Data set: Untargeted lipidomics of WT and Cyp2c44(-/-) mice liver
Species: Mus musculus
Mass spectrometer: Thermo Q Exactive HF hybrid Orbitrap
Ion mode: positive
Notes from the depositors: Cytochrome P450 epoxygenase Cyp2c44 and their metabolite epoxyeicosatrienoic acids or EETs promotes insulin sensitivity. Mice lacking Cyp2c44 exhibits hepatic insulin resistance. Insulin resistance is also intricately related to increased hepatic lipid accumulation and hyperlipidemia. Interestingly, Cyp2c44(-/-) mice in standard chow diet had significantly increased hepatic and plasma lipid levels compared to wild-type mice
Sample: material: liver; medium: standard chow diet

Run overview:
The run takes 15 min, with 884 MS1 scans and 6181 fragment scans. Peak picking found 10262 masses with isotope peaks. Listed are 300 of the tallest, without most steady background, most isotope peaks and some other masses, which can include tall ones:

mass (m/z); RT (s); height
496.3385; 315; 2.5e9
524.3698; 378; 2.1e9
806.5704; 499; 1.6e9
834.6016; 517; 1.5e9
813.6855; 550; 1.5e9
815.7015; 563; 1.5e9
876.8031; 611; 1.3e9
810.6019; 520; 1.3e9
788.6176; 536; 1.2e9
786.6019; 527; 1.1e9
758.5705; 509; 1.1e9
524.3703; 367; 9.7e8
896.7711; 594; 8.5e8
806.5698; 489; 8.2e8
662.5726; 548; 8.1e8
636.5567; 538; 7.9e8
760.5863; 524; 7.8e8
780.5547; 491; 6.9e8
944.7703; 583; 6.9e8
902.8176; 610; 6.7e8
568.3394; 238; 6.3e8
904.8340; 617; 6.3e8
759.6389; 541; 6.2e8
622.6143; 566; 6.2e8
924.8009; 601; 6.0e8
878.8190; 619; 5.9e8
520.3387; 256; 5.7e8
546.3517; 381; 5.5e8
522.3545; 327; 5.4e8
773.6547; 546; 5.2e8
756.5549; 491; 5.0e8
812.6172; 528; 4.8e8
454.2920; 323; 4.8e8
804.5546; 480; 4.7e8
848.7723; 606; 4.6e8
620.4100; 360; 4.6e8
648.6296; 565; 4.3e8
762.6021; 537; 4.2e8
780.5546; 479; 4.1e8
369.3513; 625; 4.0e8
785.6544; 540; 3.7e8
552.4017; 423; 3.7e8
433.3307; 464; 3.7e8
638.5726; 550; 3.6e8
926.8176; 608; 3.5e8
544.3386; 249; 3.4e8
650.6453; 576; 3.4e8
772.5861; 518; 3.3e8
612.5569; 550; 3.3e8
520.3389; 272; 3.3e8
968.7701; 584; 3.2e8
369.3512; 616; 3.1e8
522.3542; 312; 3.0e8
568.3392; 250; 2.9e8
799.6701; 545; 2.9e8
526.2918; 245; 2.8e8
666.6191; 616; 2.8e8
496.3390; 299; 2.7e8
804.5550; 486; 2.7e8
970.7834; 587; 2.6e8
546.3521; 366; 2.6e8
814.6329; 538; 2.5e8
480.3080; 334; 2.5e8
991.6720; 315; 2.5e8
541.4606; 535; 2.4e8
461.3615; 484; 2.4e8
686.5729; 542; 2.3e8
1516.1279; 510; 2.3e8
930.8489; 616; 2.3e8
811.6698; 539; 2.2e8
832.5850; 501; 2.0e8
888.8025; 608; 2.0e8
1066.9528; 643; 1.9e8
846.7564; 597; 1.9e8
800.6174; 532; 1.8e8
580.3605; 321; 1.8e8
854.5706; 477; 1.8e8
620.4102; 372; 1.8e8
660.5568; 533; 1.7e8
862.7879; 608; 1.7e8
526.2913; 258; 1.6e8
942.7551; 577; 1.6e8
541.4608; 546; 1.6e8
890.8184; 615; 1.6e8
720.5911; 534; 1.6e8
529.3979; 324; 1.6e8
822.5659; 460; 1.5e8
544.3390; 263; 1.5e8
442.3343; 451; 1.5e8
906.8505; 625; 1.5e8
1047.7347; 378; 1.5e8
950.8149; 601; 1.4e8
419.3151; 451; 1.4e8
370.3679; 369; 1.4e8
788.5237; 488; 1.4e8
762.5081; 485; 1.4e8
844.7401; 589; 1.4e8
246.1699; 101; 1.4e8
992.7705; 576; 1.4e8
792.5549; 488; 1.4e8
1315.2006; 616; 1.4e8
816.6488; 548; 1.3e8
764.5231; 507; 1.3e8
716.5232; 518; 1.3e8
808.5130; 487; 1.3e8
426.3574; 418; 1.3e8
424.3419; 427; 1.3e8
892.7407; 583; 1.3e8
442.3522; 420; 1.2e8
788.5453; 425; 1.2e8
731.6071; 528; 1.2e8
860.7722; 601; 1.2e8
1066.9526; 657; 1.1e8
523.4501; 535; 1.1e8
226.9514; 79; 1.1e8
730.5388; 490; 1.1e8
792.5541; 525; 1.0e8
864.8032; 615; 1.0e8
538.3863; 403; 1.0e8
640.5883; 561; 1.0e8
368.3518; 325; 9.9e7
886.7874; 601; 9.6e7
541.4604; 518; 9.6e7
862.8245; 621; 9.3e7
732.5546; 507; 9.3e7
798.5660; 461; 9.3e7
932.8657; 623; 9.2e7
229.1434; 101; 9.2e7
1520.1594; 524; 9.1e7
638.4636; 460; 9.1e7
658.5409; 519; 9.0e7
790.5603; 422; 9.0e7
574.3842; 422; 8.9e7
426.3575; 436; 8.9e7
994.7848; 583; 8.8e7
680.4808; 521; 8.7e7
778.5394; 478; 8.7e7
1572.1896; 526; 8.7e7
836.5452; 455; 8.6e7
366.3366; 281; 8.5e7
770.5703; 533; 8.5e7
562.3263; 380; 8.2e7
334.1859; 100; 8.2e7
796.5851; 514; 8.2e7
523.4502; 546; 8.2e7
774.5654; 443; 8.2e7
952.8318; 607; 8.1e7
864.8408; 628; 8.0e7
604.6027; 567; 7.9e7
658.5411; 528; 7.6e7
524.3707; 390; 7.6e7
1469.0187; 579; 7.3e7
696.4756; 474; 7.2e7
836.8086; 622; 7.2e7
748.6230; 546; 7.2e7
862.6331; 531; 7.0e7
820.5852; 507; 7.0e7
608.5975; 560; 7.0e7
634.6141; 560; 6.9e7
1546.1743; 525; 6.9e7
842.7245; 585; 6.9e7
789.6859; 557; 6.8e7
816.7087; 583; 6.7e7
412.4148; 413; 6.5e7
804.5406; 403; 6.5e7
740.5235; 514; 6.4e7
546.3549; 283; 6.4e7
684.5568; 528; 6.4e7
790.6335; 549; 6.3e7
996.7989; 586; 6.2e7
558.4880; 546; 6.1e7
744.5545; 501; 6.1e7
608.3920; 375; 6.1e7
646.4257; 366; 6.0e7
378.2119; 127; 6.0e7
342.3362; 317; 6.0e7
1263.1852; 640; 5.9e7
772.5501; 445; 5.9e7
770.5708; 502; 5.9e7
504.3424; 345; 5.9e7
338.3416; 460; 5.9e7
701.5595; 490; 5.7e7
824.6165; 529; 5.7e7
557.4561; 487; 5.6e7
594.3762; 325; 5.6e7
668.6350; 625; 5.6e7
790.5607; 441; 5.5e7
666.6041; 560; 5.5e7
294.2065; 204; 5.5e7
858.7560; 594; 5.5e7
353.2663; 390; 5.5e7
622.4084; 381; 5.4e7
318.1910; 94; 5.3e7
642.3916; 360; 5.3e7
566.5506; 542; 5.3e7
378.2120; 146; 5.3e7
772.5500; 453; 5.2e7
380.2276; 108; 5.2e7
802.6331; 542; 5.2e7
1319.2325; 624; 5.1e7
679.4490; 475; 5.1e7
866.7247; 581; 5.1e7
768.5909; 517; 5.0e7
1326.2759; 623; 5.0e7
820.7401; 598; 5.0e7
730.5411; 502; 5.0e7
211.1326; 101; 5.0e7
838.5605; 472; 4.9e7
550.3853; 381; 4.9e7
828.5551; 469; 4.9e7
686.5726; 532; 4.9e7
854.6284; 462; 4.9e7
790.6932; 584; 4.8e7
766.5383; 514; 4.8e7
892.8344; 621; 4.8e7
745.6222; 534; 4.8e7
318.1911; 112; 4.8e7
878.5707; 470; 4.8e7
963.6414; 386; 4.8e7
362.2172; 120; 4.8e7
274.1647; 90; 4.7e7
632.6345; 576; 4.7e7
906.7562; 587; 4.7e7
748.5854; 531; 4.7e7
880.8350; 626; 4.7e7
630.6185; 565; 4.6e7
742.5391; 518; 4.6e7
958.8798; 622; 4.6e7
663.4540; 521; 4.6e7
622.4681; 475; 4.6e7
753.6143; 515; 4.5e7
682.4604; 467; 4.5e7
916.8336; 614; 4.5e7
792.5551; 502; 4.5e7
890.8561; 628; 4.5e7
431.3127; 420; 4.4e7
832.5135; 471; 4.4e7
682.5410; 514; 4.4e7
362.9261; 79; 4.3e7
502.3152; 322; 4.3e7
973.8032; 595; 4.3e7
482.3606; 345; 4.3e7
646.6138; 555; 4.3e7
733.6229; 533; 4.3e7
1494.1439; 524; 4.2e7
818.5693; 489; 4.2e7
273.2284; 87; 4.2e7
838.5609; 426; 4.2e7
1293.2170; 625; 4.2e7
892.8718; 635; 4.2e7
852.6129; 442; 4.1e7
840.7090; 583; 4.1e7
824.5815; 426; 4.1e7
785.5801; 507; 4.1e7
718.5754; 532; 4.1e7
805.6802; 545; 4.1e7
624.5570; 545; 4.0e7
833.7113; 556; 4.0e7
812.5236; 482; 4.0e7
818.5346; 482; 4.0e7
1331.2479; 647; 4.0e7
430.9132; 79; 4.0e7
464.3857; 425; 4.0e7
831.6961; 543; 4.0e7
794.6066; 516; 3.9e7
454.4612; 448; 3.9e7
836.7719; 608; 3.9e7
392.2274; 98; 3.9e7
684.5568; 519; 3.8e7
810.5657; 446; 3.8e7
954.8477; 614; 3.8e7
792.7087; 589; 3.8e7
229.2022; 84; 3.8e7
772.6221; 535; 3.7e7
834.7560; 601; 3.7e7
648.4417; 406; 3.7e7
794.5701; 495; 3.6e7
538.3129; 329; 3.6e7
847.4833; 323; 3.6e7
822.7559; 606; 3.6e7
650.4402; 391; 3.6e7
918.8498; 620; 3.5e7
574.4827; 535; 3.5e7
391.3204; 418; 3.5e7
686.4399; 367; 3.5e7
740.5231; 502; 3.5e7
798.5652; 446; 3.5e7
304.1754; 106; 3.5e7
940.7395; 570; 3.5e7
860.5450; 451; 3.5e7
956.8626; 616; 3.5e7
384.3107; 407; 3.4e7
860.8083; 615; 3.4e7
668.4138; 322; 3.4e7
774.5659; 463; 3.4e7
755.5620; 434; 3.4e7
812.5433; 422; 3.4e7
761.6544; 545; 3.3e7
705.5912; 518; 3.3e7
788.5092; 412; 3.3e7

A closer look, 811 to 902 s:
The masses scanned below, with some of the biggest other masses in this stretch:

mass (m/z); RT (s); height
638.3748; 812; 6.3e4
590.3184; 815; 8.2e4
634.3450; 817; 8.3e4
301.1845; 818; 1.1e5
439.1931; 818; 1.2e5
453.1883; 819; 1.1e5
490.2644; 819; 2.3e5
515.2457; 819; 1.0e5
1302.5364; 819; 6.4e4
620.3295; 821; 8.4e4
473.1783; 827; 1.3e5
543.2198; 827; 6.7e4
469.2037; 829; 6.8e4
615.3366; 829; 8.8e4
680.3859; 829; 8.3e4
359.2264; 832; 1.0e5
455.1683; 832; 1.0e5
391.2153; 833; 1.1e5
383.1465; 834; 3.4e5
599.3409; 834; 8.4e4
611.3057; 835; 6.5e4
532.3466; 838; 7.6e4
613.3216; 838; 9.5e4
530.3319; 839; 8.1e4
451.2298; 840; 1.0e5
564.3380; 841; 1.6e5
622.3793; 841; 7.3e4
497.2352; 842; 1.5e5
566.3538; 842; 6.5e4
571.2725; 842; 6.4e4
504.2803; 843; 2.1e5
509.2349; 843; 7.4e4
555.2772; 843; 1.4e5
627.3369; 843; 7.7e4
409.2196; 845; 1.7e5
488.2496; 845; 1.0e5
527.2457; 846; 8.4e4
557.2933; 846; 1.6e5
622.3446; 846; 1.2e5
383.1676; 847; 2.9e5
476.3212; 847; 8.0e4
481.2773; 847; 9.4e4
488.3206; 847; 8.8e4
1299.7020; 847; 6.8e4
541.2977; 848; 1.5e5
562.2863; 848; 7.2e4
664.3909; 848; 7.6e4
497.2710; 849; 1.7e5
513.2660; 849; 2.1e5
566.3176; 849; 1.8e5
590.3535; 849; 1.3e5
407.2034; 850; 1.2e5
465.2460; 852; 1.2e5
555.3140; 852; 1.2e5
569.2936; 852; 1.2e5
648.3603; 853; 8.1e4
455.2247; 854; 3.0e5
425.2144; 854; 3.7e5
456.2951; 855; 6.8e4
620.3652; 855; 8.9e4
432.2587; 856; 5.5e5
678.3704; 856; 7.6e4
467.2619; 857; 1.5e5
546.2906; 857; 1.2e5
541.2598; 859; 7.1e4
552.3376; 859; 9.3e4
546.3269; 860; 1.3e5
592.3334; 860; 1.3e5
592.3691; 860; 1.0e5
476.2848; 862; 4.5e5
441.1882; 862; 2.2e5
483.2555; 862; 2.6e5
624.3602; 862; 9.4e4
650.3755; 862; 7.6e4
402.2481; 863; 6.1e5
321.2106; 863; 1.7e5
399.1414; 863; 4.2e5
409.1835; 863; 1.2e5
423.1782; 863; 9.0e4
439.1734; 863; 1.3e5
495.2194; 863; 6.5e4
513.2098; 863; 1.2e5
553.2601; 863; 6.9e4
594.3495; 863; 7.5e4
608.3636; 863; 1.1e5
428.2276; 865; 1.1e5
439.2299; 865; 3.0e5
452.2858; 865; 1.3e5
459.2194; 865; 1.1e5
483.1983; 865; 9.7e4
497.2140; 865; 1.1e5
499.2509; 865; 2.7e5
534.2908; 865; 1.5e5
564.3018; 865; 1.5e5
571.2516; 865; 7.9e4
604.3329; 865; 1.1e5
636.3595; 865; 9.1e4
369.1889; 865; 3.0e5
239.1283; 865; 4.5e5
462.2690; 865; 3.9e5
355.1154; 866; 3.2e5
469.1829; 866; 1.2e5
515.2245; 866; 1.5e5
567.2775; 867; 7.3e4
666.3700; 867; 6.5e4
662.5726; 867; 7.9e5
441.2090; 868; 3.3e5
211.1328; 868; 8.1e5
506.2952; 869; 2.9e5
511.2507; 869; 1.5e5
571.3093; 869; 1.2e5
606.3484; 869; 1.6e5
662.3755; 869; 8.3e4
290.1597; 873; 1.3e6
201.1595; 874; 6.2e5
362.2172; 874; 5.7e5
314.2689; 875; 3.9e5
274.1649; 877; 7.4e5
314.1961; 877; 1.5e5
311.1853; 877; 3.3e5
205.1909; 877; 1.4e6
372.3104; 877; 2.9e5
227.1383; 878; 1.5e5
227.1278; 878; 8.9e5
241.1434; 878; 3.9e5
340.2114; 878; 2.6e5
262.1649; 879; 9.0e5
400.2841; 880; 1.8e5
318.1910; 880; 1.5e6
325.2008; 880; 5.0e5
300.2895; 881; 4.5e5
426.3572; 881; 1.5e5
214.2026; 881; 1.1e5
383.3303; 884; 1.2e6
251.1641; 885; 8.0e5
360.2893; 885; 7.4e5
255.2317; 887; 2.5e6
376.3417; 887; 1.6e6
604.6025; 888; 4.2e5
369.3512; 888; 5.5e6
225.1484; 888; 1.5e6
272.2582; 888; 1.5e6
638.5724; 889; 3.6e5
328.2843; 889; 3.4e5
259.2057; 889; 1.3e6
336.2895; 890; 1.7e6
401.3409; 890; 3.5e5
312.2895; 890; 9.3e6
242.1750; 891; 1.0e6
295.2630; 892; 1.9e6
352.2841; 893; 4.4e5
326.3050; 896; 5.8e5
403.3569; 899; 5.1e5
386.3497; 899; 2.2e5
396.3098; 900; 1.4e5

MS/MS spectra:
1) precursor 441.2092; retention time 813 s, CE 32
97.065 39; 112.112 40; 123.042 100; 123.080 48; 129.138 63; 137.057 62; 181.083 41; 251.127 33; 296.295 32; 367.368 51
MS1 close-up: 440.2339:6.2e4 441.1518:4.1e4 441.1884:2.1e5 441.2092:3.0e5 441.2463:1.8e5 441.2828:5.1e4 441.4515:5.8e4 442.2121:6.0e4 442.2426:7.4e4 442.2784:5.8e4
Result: C20H34NaO9+; most likely C20H34O9 as [M+Na]+. No structure assigned. This ion alone may not settle the call. Confidence 0.72. The spectrum may be mixed.
Annotated peaks: 97.065 = C6H9O+; 123.042 = C5H8NaO2+; 137.057 = C6H10NaO2+; 181.083 = C8H14NaO3+; 251.127 = C14H19O4+

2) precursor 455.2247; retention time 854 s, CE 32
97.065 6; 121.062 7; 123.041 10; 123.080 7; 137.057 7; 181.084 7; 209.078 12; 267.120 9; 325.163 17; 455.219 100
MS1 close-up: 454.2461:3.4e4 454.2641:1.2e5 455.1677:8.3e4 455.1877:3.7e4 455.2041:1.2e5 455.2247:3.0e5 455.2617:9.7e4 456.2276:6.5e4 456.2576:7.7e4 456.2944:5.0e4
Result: Formula candidates: C21H36NaO9+, score 0.21. The spectrum may be mixed.

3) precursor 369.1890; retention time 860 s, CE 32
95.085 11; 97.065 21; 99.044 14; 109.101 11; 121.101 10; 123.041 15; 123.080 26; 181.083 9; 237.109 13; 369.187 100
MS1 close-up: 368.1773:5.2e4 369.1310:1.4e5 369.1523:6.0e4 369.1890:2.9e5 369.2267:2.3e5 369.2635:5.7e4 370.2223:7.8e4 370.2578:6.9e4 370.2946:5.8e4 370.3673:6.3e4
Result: By mass alone: 109.101 C8H13+, 95.085 C7H11+. Formula candidates: C17H30NaO7+, score 0.46. The spectrum may be mixed.

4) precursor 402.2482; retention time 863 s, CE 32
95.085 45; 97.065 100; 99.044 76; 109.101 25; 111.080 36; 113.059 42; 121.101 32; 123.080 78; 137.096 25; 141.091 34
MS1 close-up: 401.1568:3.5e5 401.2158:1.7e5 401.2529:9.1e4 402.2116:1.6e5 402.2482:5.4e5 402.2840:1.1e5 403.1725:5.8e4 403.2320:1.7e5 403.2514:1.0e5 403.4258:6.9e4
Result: Tentative composition C20H36NO7+. Confidence 0.80.
Annotated peaks: 95.085 = C7H11+; 97.065 = C6H9O+; 99.044 = C5H7O2+; 109.101 = C8H13+; 111.080 = C7H11O+; 113.059 = C6H9O2+; 137.096 = C9H13O+; 141.091 = C8H13O2+

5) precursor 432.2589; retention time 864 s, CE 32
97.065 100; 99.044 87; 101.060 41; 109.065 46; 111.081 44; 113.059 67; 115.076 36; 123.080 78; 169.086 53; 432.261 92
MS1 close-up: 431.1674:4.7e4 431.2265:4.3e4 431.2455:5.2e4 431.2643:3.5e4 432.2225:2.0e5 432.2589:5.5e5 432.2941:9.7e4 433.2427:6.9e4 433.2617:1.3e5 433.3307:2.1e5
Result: C21H38NO8+; most likely C21H34O8 as [M+NH4]+. No structure assigned. Confidence 0.78.
Annotated peaks: 97.065 = C6H9O+; 99.044 = C5H7O2+; 101.060 = C5H9O2+; 109.065 = C7H9O+; 111.081 = C7H11O+; 113.059 = C6H9O2+; 115.076 = C6H11O2+; 169.086 = C9H13O3+; 432.261 = precursor

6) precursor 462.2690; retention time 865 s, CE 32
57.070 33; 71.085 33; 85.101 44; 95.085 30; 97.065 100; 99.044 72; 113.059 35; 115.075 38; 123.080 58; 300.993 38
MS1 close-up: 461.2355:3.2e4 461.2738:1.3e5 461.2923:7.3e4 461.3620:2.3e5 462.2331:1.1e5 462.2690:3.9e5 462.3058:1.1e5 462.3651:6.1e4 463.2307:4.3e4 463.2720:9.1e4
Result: Formula candidates: C22H40NO9+, score 0.52. If C22H40NO9+: fragment formulas: 115.075 C6H11O2+, 113.059 C6H9O2+, 99.044 C5H7O2+, 97.065 C6H9O+, 95.085 C7H11+, 85.101 C6H13+, 71.085 C5H11+, 57.070 C4H9+.

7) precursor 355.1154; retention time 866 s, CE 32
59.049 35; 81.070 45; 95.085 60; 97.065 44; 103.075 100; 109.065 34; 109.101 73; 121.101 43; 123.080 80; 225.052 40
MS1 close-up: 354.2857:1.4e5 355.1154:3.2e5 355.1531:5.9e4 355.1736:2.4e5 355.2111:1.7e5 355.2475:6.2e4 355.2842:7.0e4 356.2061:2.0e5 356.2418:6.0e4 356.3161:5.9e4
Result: Formula candidates: C13H24O9P+, score 0.54; C18H20NaO6+, score 0.16. Top candidate: [M+H]+ of C13H23O9P. If C13H24O9P+: assigned ions: 225.052 C7H14O6P+, 109.101 C8H13+, 109.065 C7H9O+, 103.075 C5H11O2+, 97.065 C6H9O+, 95.085 C7H11+, 81.070 C6H9+, 59.049 C3H7O+. The spectrum may be mixed.

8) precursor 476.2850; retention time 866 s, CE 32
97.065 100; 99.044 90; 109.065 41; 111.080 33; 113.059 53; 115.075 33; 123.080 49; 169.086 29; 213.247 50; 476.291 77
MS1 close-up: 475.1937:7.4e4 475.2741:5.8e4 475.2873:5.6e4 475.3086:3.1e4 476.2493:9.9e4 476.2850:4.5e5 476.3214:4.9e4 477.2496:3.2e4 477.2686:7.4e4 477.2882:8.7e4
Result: Formula candidates: C23H42NO9+, score 0.49.

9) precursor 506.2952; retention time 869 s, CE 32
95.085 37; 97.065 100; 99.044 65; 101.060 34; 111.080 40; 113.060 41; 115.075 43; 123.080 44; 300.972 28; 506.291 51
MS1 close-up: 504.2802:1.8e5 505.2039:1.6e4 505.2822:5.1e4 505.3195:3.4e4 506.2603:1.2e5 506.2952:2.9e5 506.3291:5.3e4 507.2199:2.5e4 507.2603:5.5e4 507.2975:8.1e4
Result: Formula candidates: C24H44NO10+, score 0.52. If C24H44NO10+: fragments: 115.075 C6H11O2+, 113.060 C6H9O2+, 111.080 C7H11O+, 101.060 C5H9O2+, 99.044 C5H7O2+, 97.065 C6H9O+, 95.085 C7H11+.

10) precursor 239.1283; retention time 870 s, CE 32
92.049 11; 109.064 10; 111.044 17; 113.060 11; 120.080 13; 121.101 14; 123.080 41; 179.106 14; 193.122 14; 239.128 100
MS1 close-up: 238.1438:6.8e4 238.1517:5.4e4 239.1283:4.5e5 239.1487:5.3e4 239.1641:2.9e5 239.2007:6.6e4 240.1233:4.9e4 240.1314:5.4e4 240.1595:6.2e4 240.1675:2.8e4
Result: Mass differences fit CH2O2 to 193.122, C2H4O2 to 179.106. Formula candidates: C13H19O4+, score 0.94. Top candidate: [M+H]+ of C13H18O4. If C13H19O4+: assigned ions: 193.122 C12H17O2+, 179.106 C11H15O2+, 113.060 C6H9O2+, 111.044 C6H7O2+, 109.064 C7H9O+. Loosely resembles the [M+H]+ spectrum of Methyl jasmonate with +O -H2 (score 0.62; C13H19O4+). The spectrum may be mixed.

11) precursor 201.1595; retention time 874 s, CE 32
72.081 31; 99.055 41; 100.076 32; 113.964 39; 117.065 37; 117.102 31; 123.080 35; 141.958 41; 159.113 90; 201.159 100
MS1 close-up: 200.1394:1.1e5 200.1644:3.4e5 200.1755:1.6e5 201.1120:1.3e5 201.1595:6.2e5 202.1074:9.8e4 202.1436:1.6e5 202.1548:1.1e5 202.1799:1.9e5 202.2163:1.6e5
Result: Tentative composition C10H21N2O2+. Confidence 0.52.
Annotated peaks: 72.081 = C4H10N+; 99.055 = C4H7N2O+; 100.076 = C5H10NO+; 117.065 = C4H9N2O2+; 117.102 = C5H13N2O+; 159.113 = C7H15N2O2+; 201.159 = precursor
Possible structures for C10H20N2O2 [M+H]+ (probability): N'-acetyl-N,N'-di(propan-2-yl)acetohydrazide, CC(=O)N(C(C)C)N(C(C)=O)C(C)C (0.36); other (0.64)

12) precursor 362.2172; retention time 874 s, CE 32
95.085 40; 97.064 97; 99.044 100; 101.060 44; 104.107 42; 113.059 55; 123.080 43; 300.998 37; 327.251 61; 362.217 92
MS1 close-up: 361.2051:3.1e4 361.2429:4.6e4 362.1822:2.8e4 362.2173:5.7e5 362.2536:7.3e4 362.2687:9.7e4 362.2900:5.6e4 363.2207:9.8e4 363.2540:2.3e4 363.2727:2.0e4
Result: Composition C17H32NO7+; not identified further. Confidence 0.98.
Annotated peaks: 95.085 = C7H11+; 97.064 = C6H9O+; 99.044 = C5H7O2+; 101.060 = C5H9O2+; 113.059 = C6H9O2+; 362.217 = precursor

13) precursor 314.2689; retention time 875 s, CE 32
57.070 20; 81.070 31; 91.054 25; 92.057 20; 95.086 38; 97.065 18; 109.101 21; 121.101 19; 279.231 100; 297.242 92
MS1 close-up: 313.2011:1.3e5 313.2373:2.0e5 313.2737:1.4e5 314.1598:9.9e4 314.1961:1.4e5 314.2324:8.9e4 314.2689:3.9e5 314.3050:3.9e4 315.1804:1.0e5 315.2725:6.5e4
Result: C18H36NO3+; most likely C18H32O3 as [M+NH4]+. No structure assigned. Confidence 0.94.
Annotated peaks: 57.070 = C4H9+; 81.070 = C6H9+; 91.054 = C7H7+; 95.086 = C7H11+; 97.065 = C6H9O+; 109.101 = C8H13+; 279.231 = C18H31O2+; 297.242 = C18H33O3+

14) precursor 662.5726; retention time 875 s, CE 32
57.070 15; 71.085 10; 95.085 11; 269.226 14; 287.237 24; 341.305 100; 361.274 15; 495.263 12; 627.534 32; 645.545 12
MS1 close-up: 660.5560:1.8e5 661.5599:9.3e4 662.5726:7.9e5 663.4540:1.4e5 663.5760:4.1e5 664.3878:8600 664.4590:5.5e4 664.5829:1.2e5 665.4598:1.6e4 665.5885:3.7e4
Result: Fragments are those of a diacylglycerol. Mass fits DG 18:0_20:4, C41H72O5, as [M+NH4]+. Double-bond positions are not determined.
Annotated peaks: 57.070 = C4H9+; 71.085 = C5H11+; 95.085 = C7H11+; 269.226 = C20H29+; 287.237 = C20H31O+; 341.305 = C21H41O3+; 361.274 = C23H37O3+; 627.534 = C41H71O4+; 645.545 = C41H73O5+

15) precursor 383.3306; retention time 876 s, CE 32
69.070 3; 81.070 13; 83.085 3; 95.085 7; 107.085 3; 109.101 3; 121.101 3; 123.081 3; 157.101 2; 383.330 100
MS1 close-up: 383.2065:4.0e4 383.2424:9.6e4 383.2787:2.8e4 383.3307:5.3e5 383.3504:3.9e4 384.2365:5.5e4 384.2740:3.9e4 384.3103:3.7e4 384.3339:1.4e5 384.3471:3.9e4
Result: Composition C27H43O+; not identified further. Confidence 0.99. Class: Steroids and steroid derivatives.
Annotated peaks: 69.070 = C5H9+; 81.070 = C6H9+; 83.085 = C6H11+; 95.085 = C7H11+; 107.085 = C8H11+; 109.101 = C8H13+; 157.101 = C12H13+; 383.330 = precursor

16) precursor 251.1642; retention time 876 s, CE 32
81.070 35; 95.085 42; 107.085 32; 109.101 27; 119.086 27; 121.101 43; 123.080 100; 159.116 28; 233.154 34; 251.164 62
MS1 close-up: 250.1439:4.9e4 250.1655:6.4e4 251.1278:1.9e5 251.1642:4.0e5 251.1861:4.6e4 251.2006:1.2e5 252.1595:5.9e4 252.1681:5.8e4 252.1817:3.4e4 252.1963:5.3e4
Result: Composition C15H23O3+; not identified further. Confidence 1.00.
Annotated peaks: 81.070 = C6H9+; 95.085 = C7H11+; 107.085 = C8H11+; 109.101 = C8H13+; 119.086 = C9H11+; 159.116 = C12H15+; 233.154 = C15H21O2+; 251.164 = precursor

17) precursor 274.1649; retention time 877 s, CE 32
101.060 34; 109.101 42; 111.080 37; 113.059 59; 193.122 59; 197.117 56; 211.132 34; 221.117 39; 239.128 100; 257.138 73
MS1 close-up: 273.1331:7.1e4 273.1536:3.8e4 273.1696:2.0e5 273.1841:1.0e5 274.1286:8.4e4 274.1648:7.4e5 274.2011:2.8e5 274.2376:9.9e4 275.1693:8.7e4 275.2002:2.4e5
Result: Composition C13H24NO5+; not identified further. Confidence 1.00.
Annotated peaks: 101.060 = C5H9O2+; 109.101 = C8H13+; 111.080 = C7H11O+; 113.059 = C6H9O2+; 193.122 = C12H17O2+; 197.117 = C11H17O3+; 211.132 = C12H19O3+; 221.117 = C13H17O3+; 239.128 = C13H19O4+; 257.138 = C13H21O5+

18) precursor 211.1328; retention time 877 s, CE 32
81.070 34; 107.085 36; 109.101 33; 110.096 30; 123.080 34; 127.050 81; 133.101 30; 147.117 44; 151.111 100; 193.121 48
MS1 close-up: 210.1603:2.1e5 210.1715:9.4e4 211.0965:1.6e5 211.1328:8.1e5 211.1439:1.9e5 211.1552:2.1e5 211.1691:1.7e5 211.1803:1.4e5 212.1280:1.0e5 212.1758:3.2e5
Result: C12H19O3+; most likely C12H18O3 as [M+H]+. No structure assigned. Confidence 0.82. The spectrum may be mixed.
Annotated peaks: 81.070 = C6H9+; 107.085 = C8H11+; 109.101 = C8H13+; 133.101 = C10H13+; 147.117 = C11H15+; 151.111 = C10H15O+; 193.121 = C12H17O2+

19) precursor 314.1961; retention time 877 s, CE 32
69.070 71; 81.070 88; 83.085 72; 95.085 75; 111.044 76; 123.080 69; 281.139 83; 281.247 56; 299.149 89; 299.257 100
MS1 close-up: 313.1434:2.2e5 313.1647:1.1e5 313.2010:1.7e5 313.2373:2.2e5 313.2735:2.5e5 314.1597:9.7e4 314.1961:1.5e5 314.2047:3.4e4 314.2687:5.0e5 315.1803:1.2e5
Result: Tentative composition C16H28NO5+. This spectrum alone may not be enough to confirm it. Confidence 0.50. The spectrum may be mixed.
Annotated peaks: 69.070 = C5H9+; 81.070 = C6H9+; 83.085 = C6H11+; 95.085 = C7H11+; 111.044 = C6H7O2+

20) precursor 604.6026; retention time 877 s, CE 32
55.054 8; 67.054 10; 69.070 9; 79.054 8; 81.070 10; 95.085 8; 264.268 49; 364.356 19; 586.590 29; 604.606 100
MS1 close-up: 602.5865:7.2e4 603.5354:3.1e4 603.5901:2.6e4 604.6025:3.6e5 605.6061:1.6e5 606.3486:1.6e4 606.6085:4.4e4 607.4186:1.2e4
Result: The fragments point to ceramide: Cer 18:1;O2/22:0, C40H79NO3, [M+H-H2O]+.
Annotated peaks: 55.054 = C4H7+; 67.054 = C5H7+; 69.070 = C5H9+; 79.054 = C6H7+; 81.070 = C6H9+; 95.085 = C7H11+; 264.268 = C18H34N+; 364.356 = C24H46NO+; 586.590 = C40H76NO+; 604.606 = precursor

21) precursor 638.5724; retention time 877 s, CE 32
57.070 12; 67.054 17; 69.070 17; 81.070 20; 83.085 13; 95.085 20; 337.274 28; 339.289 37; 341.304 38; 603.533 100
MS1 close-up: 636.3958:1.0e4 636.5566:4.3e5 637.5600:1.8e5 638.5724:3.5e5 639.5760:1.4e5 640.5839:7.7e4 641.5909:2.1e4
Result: Lipid: DG 36:2 (C39H72O5, [M+NH4]+).
Annotated peaks: 57.070 = C4H9+; 67.054 = C5H7+; 69.070 = C5H9+; 81.070 = C6H9+; 83.085 = C6H11+; 95.085 = C7H11+; 337.274 = C21H37O3+; 339.289 = C21H39O3+; 341.304 = C21H41O3+; 603.533 = C39H71O4+

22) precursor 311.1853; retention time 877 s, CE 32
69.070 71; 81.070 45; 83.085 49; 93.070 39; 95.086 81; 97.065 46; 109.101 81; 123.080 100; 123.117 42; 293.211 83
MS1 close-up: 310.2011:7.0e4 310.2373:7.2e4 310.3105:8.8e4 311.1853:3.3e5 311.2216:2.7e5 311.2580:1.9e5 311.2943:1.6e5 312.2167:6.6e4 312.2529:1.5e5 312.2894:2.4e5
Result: Tentative composition C17H27O5+. A better scan would help confirm this. Confidence 0.76. The spectrum may be mixed.
Annotated peaks: 69.070 = C5H9+; 81.070 = C6H9+; 83.085 = C6H11+; 93.070 = C7H9+; 95.086 = C7H11+; 97.065 = C6H9O+; 109.101 = C8H13+

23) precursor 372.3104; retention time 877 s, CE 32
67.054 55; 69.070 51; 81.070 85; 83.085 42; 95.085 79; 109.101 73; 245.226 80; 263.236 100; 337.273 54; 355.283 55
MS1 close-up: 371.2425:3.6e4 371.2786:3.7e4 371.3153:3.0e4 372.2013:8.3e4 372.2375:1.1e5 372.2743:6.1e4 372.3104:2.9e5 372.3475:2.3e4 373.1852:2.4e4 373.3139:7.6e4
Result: Composition C21H42NO4+; not identified further. Confidence 1.00.
Annotated peaks: 67.054 = C5H7+; 69.070 = C5H9+; 81.070 = C6H9+; 83.085 = C6H11+; 95.085 = C7H11+; 109.101 = C8H13+; 245.226 = C18H29+; 263.236 = C18H31O+; 337.273 = C21H37O3+; 355.283 = C21H39O4+

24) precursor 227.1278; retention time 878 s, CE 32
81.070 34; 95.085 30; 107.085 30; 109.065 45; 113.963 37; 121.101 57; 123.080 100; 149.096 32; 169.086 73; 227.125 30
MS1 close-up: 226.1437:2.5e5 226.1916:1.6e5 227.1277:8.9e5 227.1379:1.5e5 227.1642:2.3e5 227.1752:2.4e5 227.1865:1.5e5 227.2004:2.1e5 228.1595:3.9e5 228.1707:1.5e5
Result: C12H19O4+; most likely C12H18O4 as [M+H]+. No structure assigned. Confidence 0.73. The spectrum may be mixed.
Annotated peaks: 81.070 = C6H9+; 95.085 = C7H11+; 107.085 = C8H11+; 109.065 = C7H9O+; 149.096 = C10H13O+; 169.086 = C9H13O3+; 227.125 = precursor

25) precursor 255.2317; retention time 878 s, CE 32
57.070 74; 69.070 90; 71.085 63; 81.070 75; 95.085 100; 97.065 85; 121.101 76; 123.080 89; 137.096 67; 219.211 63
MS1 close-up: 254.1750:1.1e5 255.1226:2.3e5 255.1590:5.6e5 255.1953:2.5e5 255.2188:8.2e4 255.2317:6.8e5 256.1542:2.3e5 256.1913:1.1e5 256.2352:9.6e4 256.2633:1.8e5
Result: Composition C16H31O2+; not identified further. Confidence 1.00.
Annotated peaks: 57.070 = C4H9+; 69.070 = C5H9+; 71.085 = C5H11+; 81.070 = C6H9+; 95.085 = C7H11+; 97.065 = C6H9O+; 137.096 = C9H13O+; 219.211 = C16H27+

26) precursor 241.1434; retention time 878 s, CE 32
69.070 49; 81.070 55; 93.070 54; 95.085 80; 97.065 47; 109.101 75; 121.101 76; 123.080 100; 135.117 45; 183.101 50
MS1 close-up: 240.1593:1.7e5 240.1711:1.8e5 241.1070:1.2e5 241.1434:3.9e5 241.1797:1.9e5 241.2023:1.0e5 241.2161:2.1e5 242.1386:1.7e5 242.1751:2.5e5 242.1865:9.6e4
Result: C13H21O4+; most likely C13H20O4 as [M+H]+. No structure assigned. Confidence 0.77. The spectrum may be mixed.
Annotated peaks: 69.070 = C5H9+; 81.070 = C6H9+; 93.070 = C7H9+; 95.085 = C7H11+; 97.065 = C6H9O+; 109.101 = C8H13+; 135.117 = C10H15+; 183.101 = C10H15O3+

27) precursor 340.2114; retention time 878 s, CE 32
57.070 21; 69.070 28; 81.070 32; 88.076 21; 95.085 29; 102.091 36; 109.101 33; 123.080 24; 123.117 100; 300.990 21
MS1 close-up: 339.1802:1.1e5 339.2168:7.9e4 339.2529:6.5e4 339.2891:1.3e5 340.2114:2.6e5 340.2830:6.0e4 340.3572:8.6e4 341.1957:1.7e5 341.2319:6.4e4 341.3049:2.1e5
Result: Tentative composition C18H30NO5+. Confidence 0.74. The spectrum may be mixed.
Annotated peaks: 57.070 = C4H9+; 69.070 = C5H9+; 81.070 = C6H9+; 95.085 = C7H11+; 109.101 = C8H13+

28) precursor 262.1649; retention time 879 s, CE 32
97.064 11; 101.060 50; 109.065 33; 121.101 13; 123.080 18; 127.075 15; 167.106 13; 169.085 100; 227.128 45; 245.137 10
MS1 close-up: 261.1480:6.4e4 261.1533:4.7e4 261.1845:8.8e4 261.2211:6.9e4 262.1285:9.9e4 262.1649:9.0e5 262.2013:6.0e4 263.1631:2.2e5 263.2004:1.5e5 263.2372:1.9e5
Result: C12H24NO5+; most likely C12H20O5 as [M+NH4]+. No structure assigned. Confidence 0.97.
Annotated peaks: 97.064 = C6H9O+; 101.060 = C5H9O2+; 109.065 = C7H9O+; 127.075 = C7H11O2+; 167.106 = C10H15O2+; 169.085 = C9H13O3+; 227.128 = C12H19O4+; 245.137 = C12H21O5+

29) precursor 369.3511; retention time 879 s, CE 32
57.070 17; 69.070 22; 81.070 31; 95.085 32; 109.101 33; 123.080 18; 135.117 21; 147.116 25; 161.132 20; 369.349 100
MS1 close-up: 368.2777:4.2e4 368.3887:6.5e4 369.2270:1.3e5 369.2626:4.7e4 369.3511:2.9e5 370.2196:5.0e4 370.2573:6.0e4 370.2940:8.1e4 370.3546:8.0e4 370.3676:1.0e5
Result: Composition C27H45+; not identified further. Confidence 1.00. Class: Steroids and steroid derivatives.
Annotated peaks: 57.070 = C4H9+; 69.070 = C5H9+; 81.070 = C6H9+; 95.085 = C7H11+; 109.101 = C8H13+; 135.117 = C10H15+; 147.116 = C11H15+; 161.132 = C12H17+; 369.349 = precursor

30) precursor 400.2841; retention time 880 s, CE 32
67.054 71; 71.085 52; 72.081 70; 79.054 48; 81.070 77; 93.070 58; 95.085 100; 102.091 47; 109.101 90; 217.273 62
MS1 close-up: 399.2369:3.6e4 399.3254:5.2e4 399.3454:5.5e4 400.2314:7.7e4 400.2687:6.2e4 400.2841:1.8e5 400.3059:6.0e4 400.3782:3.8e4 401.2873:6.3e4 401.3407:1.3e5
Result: Tentative composition C25H38NO3+. A better scan would help confirm this. Confidence 0.76. The spectrum may be mixed.
Annotated peaks: 67.054 = C5H7+; 71.085 = C5H11+; 72.081 = C4H10N+; 79.054 = C6H7+; 81.070 = C6H9+; 93.070 = C7H9+; 95.085 = C7H11+; 102.091 = C5H12NO+; 109.101 = C8H13+

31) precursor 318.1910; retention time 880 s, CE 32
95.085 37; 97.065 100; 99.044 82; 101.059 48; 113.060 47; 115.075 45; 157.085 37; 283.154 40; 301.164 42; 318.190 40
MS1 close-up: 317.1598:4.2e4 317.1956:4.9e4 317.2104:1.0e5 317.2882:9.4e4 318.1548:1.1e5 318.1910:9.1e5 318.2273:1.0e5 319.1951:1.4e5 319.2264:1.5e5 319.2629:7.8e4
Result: Composition C15H28NO6+; not identified further. Confidence 0.97.
Annotated peaks: 95.085 = C7H11+; 97.065 = C6H9O+; 99.044 = C5H7O2+; 101.059 = C5H9O2+; 113.060 = C6H9O2+; 115.075 = C6H11O2+; 157.085 = C8H13O3+; 283.154 = C15H23O5+; 301.164 = C15H25O6+; 318.190 = precursor

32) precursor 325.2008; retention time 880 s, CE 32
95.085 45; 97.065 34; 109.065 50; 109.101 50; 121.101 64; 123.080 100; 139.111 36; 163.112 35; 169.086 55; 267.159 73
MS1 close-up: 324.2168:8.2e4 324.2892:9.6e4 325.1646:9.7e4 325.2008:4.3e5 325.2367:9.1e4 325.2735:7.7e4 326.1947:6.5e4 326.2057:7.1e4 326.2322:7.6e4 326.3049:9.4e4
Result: Composition C18H29O5+; not identified further. Confidence 0.99.
Annotated peaks: 95.085 = C7H11+; 97.065 = C6H9O+; 109.065 = C7H9O+; 109.101 = C8H13+; 139.111 = C9H15O+; 163.112 = C11H15O+; 169.086 = C9H13O3+; 267.159 = C15H23O4+

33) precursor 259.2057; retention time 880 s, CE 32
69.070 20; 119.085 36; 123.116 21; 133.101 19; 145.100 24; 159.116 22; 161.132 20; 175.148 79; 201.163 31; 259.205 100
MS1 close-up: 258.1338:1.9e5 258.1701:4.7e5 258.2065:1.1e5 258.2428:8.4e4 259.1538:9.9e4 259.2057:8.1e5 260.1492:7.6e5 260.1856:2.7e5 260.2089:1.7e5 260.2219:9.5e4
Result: Composition C18H27O+; not identified further. Confidence 1.00. Class: Prenol lipids.
Annotated peaks: 69.070 = C5H9+; 119.085 = C9H11+; 133.101 = C10H13+; 145.100 = C11H13+; 159.116 = C12H15+; 161.132 = C12H17+; 175.148 = C13H19+; 201.163 = C15H21+; 259.205 = precursor

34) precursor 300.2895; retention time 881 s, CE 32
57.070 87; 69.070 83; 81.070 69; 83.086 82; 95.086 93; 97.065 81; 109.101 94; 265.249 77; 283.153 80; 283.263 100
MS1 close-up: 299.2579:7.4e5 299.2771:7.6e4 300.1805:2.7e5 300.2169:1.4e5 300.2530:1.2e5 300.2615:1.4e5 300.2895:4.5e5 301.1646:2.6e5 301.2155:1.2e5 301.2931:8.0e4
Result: Composition C18H38NO2+; not identified further. Confidence 1.00.
Annotated peaks: 57.070 = C4H9+; 69.070 = C5H9+; 81.070 = C6H9+; 83.086 = C6H11+; 95.086 = C7H11+; 97.065 = C6H9O+; 109.101 = C8H13+; 283.263 = C18H35O2+

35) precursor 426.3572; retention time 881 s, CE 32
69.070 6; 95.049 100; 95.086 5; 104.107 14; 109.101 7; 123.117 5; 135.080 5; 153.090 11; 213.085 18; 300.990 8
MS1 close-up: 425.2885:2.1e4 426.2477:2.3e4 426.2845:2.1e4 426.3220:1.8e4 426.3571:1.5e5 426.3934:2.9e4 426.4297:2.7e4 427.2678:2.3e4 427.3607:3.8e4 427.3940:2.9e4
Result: C25H48NO4+; most likely C25H44O4 as [M+NH4]+. No structure assigned. Confidence 0.91.
Annotated peaks: 69.070 = C5H9+; 95.049 = C6H7O+; 95.086 = C7H11+; 109.101 = C8H13+; 135.080 = C9H11O+; 153.090 = C9H13O2+

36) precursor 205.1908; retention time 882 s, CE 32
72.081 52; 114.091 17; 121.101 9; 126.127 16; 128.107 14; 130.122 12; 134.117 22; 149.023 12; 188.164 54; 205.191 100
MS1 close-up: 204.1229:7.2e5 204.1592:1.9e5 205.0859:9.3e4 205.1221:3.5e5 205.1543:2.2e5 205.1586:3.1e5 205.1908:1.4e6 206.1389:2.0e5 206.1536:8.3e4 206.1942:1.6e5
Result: C10H25N2O2+; most likely C10H24N2O2 as [M+H]+. No structure assigned. Confidence 0.92.
Annotated peaks: 72.081 = C4H10N+; 126.127 = C8H16N+; 128.107 = C7H14NO+; 130.122 = C7H16NO+; 134.117 = C6H16NO2+; 188.164 = C10H22NO2+; 205.191 = precursor

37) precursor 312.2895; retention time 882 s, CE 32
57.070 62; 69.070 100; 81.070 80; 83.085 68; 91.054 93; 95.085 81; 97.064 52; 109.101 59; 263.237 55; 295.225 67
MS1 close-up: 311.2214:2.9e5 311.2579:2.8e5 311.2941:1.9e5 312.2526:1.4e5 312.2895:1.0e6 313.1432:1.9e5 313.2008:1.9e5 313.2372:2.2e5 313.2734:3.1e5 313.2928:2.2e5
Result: Composition C19H38NO2+; not identified further. Confidence 0.92.
Annotated peaks: 57.070 = C4H9+; 69.070 = C5H9+; 81.070 = C6H9+; 83.085 = C6H11+; 91.054 = C7H7+; 95.085 = C7H11+; 97.064 = C6H9O+; 109.101 = C8H13+; 263.237 = C18H31O+

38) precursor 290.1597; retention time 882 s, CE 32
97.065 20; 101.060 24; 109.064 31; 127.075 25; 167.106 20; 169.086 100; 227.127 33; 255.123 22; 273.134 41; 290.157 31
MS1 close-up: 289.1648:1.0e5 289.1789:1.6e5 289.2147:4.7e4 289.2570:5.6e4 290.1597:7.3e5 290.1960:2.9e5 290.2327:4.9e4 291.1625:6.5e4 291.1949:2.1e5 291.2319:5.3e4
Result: Composition C13H24NO6+; not identified further. Confidence 0.98.
Annotated peaks: 97.065 = C6H9O+; 101.060 = C5H9O2+; 109.064 = C7H9O+; 127.075 = C7H11O2+; 167.106 = C10H15O2+; 169.086 = C9H13O3+; 227.127 = C12H19O4+; 255.123 = C13H19O5+; 273.134 = C13H21O6+; 290.157 = precursor

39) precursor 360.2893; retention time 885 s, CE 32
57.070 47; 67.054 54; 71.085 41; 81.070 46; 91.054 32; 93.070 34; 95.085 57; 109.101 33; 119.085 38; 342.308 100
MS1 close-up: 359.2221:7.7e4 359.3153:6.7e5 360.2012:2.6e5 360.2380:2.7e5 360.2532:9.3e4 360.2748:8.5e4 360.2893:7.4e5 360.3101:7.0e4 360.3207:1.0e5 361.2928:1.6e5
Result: By mass alone: 119.085 C9H11+, 109.101 C8H13+, 95.085 C7H11+, 93.070 C7H9+, 91.054 C7H7+, 81.070 C6H9+, 71.085 C5H11+, 67.054 C5H7+, 57.070 C4H9+. Commonly read as 91.054 (benzyl or tropylium), though other structures fit. The spectrum may be mixed.

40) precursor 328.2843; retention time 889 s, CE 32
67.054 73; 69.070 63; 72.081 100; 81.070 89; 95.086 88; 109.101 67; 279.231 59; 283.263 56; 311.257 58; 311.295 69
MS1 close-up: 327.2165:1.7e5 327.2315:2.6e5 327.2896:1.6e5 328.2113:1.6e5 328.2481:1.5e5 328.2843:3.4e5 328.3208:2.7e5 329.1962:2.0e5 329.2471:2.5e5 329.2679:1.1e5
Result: Composition C19H38NO3+; not identified further. Confidence 0.98.
Annotated peaks: 67.054 = C5H7+; 69.070 = C5H9+; 81.070 = C6H9+; 95.086 = C7H11+; 109.101 = C8H13+; 279.231 = C18H31O2+; 283.263 = C18H35O2+; 311.257 = C19H35O3+

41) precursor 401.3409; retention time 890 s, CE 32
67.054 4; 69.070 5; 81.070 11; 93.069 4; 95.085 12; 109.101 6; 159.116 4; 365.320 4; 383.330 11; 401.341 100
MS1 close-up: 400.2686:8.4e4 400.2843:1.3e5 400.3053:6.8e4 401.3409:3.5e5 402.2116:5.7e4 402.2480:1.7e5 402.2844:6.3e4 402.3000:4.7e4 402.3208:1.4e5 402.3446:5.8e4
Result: Composition C27H45O2+; not identified further. Confidence 1.00. Class: Steroids and steroid derivatives.
Annotated peaks: 67.054 = C5H7+; 69.070 = C5H9+; 81.070 = C6H9+; 93.069 = C7H9+; 95.085 = C7H11+; 109.101 = C8H13+; 159.116 = C12H15+; 365.320 = C27H41+; 383.330 = C27H43O+; 401.341 = precursor

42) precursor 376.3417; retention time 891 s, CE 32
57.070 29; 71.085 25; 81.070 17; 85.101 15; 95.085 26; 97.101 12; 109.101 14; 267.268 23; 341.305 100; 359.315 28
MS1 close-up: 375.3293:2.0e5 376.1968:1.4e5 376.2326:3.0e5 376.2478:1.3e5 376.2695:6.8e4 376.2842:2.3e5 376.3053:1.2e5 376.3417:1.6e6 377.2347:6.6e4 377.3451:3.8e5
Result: Composition C21H46NO4+; not identified further. Confidence 1.00. Class: Glycerolipids.
Annotated peaks: 57.070 = C4H9+; 71.085 = C5H11+; 81.070 = C6H9+; 85.101 = C6H13+; 95.085 = C7H11+; 97.101 = C7H13+; 109.101 = C8H13+; 267.268 = C18H35O+; 341.305 = C21H41O3+; 359.315 = C21H43O4+

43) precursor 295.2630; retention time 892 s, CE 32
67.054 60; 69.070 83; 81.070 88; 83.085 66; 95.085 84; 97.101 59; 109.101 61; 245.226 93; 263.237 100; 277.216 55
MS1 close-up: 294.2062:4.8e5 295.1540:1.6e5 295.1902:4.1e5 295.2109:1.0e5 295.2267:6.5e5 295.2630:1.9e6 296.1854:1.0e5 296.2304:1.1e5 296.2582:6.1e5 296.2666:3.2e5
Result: Composition C19H35O2+; not identified further. Confidence 1.00. Class: Fatty Acyls.
Annotated peaks: 67.054 = C5H7+; 69.070 = C5H9+; 81.070 = C6H9+; 83.085 = C6H11+; 95.085 = C7H11+; 97.101 = C7H13+; 109.101 = C8H13+; 245.226 = C18H29+; 263.237 = C18H31O+

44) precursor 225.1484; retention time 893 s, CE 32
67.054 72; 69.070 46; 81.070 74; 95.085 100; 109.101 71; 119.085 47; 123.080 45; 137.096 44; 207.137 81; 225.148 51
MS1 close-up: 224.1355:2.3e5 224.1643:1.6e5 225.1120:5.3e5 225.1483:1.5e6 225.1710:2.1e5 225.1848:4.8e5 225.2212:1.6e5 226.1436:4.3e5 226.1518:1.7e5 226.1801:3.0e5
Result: Composition C13H21O3+; not identified further. Confidence 0.99.
Annotated peaks: 67.054 = C5H7+; 69.070 = C5H9+; 81.070 = C6H9+; 95.085 = C7H11+; 109.101 = C8H13+; 119.085 = C9H11+; 137.096 = C9H13O+; 207.137 = C13H19O2+; 225.148 = precursor

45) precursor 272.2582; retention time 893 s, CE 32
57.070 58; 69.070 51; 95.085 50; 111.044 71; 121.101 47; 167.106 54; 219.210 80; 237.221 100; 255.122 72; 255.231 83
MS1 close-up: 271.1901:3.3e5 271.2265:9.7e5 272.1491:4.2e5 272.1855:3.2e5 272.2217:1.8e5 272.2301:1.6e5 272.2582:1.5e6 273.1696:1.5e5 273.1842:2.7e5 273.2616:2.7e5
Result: Composition C16H34NO2+; not identified further. Confidence 1.00.
Annotated peaks: 57.070 = C4H9+; 69.070 = C5H9+; 95.085 = C7H11+; 219.210 = C16H27+; 237.221 = C16H29O+; 255.231 = C16H31O2+

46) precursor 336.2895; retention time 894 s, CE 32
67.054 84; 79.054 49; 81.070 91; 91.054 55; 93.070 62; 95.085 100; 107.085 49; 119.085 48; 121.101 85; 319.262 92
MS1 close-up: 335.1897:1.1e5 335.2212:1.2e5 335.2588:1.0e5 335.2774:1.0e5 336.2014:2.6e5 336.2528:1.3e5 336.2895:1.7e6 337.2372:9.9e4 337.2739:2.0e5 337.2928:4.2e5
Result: Composition C21H38NO2+; not identified further. Confidence 1.00.
Annotated peaks: 67.054 = C5H7+; 79.054 = C6H7+; 81.070 = C6H9+; 91.054 = C7H7+; 93.070 = C7H9+; 95.085 = C7H11+; 107.085 = C8H11+; 119.085 = C9H11+; 319.262 = C21H35O2+

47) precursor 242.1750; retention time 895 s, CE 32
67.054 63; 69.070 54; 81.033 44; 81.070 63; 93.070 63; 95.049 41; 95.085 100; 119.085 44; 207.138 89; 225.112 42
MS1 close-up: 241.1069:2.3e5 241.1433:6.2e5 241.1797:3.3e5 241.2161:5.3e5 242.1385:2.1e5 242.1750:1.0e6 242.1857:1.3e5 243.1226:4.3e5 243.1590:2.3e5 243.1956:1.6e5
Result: Composition C13H24NO3+; not identified further. Confidence 1.00.
Annotated peaks: 67.054 = C5H7+; 69.070 = C5H9+; 81.033 = C5H5O+; 81.070 = C6H9+; 93.070 = C7H9+; 95.049 = C6H7O+; 95.085 = C7H11+; 119.085 = C9H11+; 207.138 = C13H19O2+

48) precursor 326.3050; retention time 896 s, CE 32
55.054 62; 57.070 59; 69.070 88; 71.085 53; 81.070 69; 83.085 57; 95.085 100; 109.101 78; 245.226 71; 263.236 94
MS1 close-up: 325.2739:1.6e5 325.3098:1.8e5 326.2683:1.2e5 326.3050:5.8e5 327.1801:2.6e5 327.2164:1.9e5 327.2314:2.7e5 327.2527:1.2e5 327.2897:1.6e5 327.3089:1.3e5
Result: Composition C20H40NO2+; not identified further. Confidence 1.00.
Annotated peaks: 55.054 = C4H7+; 57.070 = C4H9+; 69.070 = C5H9+; 71.085 = C5H11+; 81.070 = C6H9+; 83.085 = C6H11+; 95.085 = C7H11+; 109.101 = C8H13+; 245.226 = C18H29+; 263.236 = C18H31O+

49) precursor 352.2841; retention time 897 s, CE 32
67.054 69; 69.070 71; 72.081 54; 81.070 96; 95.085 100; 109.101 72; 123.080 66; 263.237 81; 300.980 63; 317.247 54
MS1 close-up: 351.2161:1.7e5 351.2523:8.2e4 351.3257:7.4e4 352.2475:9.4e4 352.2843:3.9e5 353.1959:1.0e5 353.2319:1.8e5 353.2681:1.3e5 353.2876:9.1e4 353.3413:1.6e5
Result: Composition C21H38NO3+; not identified further. Confidence 0.99.
Annotated peaks: 67.054 = C5H7+; 69.070 = C5H9+; 81.070 = C6H9+; 95.085 = C7H11+; 109.101 = C8H13+; 263.237 = C18H31O+; 317.247 = C21H33O2+

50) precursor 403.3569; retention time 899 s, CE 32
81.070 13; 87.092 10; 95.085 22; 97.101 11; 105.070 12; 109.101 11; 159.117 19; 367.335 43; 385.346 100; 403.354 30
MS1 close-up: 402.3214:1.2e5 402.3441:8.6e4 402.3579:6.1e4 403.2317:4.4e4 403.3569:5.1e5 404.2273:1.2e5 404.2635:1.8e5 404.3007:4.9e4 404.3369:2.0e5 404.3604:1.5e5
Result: C27H47O2+; most likely C27H46O2 as [M+H]+. No structure assigned. Confidence 0.81. Class: Steroids and steroid derivatives.
Annotated peaks: 81.070 = C6H9+; 95.085 = C7H11+; 97.101 = C7H13+; 105.070 = C8H9+; 109.101 = C8H13+; 159.117 = C12H15+; 367.335 = C27H43+; 385.346 = C27H45O+; 403.354 = precursor
Possible structures for C27H46O2 [M+H]+ (probability): CC(C)CCCC(C)C1CCC2C3CC4OC45CC(O)CCC5(C)C3CCC12C (0.15); 4beta-hydroxy-cholesterol (LMST01010014), CC(C)CCCC(C)C1CCC2C3CC=C4C(O)C(O)CCC4(C)C3CCC12C (0.12); 5Alpha-Cholestan-3Beta-Ol-6-One, CC(C)CCCC(C)C1CCC2C3CC(=O)C4CC(O)CCC4(C)C3CCC12C (0.07); CC(C)CCCC(C)C1CC(O)C2C3=C(CCC12C)C1(C)CCC(O)CC1CC3 (0.05); CC(C)CCCC(C)C1CCC2C3CC(=O)C4CCC(O)CC4(C)C3CCC12C (0.03); other (0.58)

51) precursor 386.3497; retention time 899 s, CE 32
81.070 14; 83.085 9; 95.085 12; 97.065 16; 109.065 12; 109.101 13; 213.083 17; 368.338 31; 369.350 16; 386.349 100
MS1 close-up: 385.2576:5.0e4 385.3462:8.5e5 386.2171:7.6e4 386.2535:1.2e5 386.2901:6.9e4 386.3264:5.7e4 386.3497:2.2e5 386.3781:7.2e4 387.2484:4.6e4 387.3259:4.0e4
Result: Mass differences fit H2O to 368.338. By mass alone: 109.101 C8H13+, 95.085 C7H11+, 83.085 C6H11+, 81.070 C6H9+. The spectrum may be mixed.

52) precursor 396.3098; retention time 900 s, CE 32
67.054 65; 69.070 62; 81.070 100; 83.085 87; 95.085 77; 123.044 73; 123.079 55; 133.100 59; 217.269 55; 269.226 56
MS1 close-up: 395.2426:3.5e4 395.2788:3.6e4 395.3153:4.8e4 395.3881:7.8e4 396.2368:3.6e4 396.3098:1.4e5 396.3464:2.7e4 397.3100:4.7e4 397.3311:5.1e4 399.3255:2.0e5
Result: Tentative composition C23H42NO4+. Confidence 0.83.
Annotated peaks: 67.054 = C5H7+; 69.070 = C5H9+; 81.070 = C6H9+; 83.085 = C6H11+; 95.085 = C7H11+; 123.044 = C7H7O2+; 133.100 = C10H13+; 269.226 = C20H29+

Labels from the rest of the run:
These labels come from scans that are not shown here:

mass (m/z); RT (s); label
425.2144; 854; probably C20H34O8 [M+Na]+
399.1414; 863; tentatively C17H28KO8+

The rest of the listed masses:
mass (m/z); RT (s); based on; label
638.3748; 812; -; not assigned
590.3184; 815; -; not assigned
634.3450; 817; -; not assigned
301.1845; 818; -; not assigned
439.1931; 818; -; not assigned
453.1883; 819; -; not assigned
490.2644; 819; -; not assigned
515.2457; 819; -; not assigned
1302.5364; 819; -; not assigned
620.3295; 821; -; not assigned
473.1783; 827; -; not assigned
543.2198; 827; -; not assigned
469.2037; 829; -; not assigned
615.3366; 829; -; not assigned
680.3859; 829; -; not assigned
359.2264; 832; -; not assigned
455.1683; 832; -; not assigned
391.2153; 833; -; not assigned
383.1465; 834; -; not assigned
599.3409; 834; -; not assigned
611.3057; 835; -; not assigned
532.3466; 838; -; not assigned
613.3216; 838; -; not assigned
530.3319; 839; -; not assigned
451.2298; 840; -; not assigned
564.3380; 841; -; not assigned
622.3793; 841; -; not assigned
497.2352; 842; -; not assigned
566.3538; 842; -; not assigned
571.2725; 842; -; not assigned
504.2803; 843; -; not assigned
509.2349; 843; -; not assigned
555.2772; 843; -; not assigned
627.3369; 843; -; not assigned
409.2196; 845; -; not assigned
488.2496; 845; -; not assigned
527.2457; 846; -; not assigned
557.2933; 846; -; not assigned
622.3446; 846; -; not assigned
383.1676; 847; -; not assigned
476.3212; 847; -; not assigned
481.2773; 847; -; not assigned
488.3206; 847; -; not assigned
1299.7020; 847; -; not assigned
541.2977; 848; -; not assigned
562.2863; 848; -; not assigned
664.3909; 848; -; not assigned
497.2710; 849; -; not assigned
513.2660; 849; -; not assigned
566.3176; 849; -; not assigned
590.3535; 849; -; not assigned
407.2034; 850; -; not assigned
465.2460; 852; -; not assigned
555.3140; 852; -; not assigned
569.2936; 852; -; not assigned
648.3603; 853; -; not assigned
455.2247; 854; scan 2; not assigned
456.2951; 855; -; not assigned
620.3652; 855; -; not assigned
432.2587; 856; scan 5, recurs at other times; probably C21H34O8 [M+NH4]+ (perhaps background, or a peak's tail)
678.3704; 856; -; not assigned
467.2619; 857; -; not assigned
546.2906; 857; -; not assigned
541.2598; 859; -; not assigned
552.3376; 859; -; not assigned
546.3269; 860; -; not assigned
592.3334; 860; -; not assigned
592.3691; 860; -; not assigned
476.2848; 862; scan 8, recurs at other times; not assigned (perhaps background, or a peak's tail)
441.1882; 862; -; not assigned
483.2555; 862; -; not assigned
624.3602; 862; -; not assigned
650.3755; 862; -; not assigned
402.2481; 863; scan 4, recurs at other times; tentatively C20H36NO7+ (perhaps background, or a peak's tail)
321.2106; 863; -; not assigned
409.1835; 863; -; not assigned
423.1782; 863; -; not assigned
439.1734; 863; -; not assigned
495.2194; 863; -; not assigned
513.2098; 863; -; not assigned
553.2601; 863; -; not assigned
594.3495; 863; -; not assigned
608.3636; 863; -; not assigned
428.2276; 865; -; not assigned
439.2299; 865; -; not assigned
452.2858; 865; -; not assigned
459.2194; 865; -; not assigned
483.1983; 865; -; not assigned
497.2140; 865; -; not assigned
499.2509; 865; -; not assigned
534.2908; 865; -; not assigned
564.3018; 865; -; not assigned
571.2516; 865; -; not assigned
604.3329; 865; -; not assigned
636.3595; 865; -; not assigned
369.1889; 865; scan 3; not assigned
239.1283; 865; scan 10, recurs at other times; not assigned (perhaps background, or a peak's tail)
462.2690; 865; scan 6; not assigned
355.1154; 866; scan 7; not assigned
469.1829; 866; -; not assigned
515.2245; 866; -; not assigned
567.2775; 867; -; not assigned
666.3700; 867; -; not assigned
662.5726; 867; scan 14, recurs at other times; DG 18:0_20:4, C41H72O5 [M+NH4]+ (perhaps background, or a peak's tail)
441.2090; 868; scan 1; probably C20H34O9 [M+Na]+ (the spectrum may be mixed)
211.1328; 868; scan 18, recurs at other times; probably C12H18O3 [M+H]+ (the spectrum may be mixed) (perhaps background, or a peak's tail)
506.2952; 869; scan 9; not assigned
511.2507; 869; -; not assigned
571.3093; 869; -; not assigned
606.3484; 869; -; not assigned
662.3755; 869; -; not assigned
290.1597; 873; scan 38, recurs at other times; C13H24NO6+ (perhaps background, or a peak's tail)
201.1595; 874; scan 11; tentatively C10H21N2O2+
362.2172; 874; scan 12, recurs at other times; C17H32NO7+ (perhaps background, or a peak's tail)
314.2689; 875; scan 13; probably C18H32O3 [M+NH4]+
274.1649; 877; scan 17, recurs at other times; C13H24NO5+ (perhaps background, or a peak's tail)
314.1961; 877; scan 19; tentatively C16H28NO5+ (the spectrum may be mixed)
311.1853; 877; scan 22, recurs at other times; tentatively C17H27O5+ (the spectrum may be mixed) (perhaps background, or a peak's tail)
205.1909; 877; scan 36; probably C10H24N2O2 [M+H]+
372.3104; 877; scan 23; C21H42NO4+
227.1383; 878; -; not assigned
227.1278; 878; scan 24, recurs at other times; probably C12H18O4 [M+H]+ (the spectrum may be mixed) (perhaps background, or a peak's tail)
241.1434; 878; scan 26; probably C13H20O4 [M+H]+ (the spectrum may be mixed)
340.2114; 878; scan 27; tentatively C18H30NO5+ (the spectrum may be mixed)
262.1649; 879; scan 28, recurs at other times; probably C12H20O5 [M+NH4]+ (perhaps background, or a peak's tail)
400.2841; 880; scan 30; tentatively C25H38NO3+ (the spectrum may be mixed)
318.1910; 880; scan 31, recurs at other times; C15H28NO6+ (perhaps background, or a peak's tail)
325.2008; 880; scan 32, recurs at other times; C18H29O5+ (perhaps background, or a peak's tail)
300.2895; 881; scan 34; C18H38NO2+
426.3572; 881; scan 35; probably C25H44O4 [M+NH4]+
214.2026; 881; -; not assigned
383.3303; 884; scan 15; C27H43O+
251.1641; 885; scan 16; C15H23O3+
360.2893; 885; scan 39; not assigned
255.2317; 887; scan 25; C16H31O2+
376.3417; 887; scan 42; C21H46NO4+
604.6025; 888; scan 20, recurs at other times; Cer 18:1;O2/22:0, C40H79NO3 [M+H-H2O]+ (perhaps background, or a peak's tail)
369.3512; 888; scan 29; C27H45+
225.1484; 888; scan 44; C13H21O3+
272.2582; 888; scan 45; C16H34NO2+
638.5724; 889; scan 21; DG 36:2, C39H72O5 [M+NH4]+
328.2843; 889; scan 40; C19H38NO3+
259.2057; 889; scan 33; C18H27O+
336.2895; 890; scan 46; C21H38NO2+
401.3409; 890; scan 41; C27H45O2+
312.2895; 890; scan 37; C19H38NO2+
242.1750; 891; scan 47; C13H24NO3+
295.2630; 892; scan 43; C19H35O2+
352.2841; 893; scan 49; C21H38NO3+
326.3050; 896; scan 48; C20H40NO2+
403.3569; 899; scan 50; probably C27H46O2 [M+H]+
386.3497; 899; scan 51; not assigned
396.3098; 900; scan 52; tentatively C23H42NO4+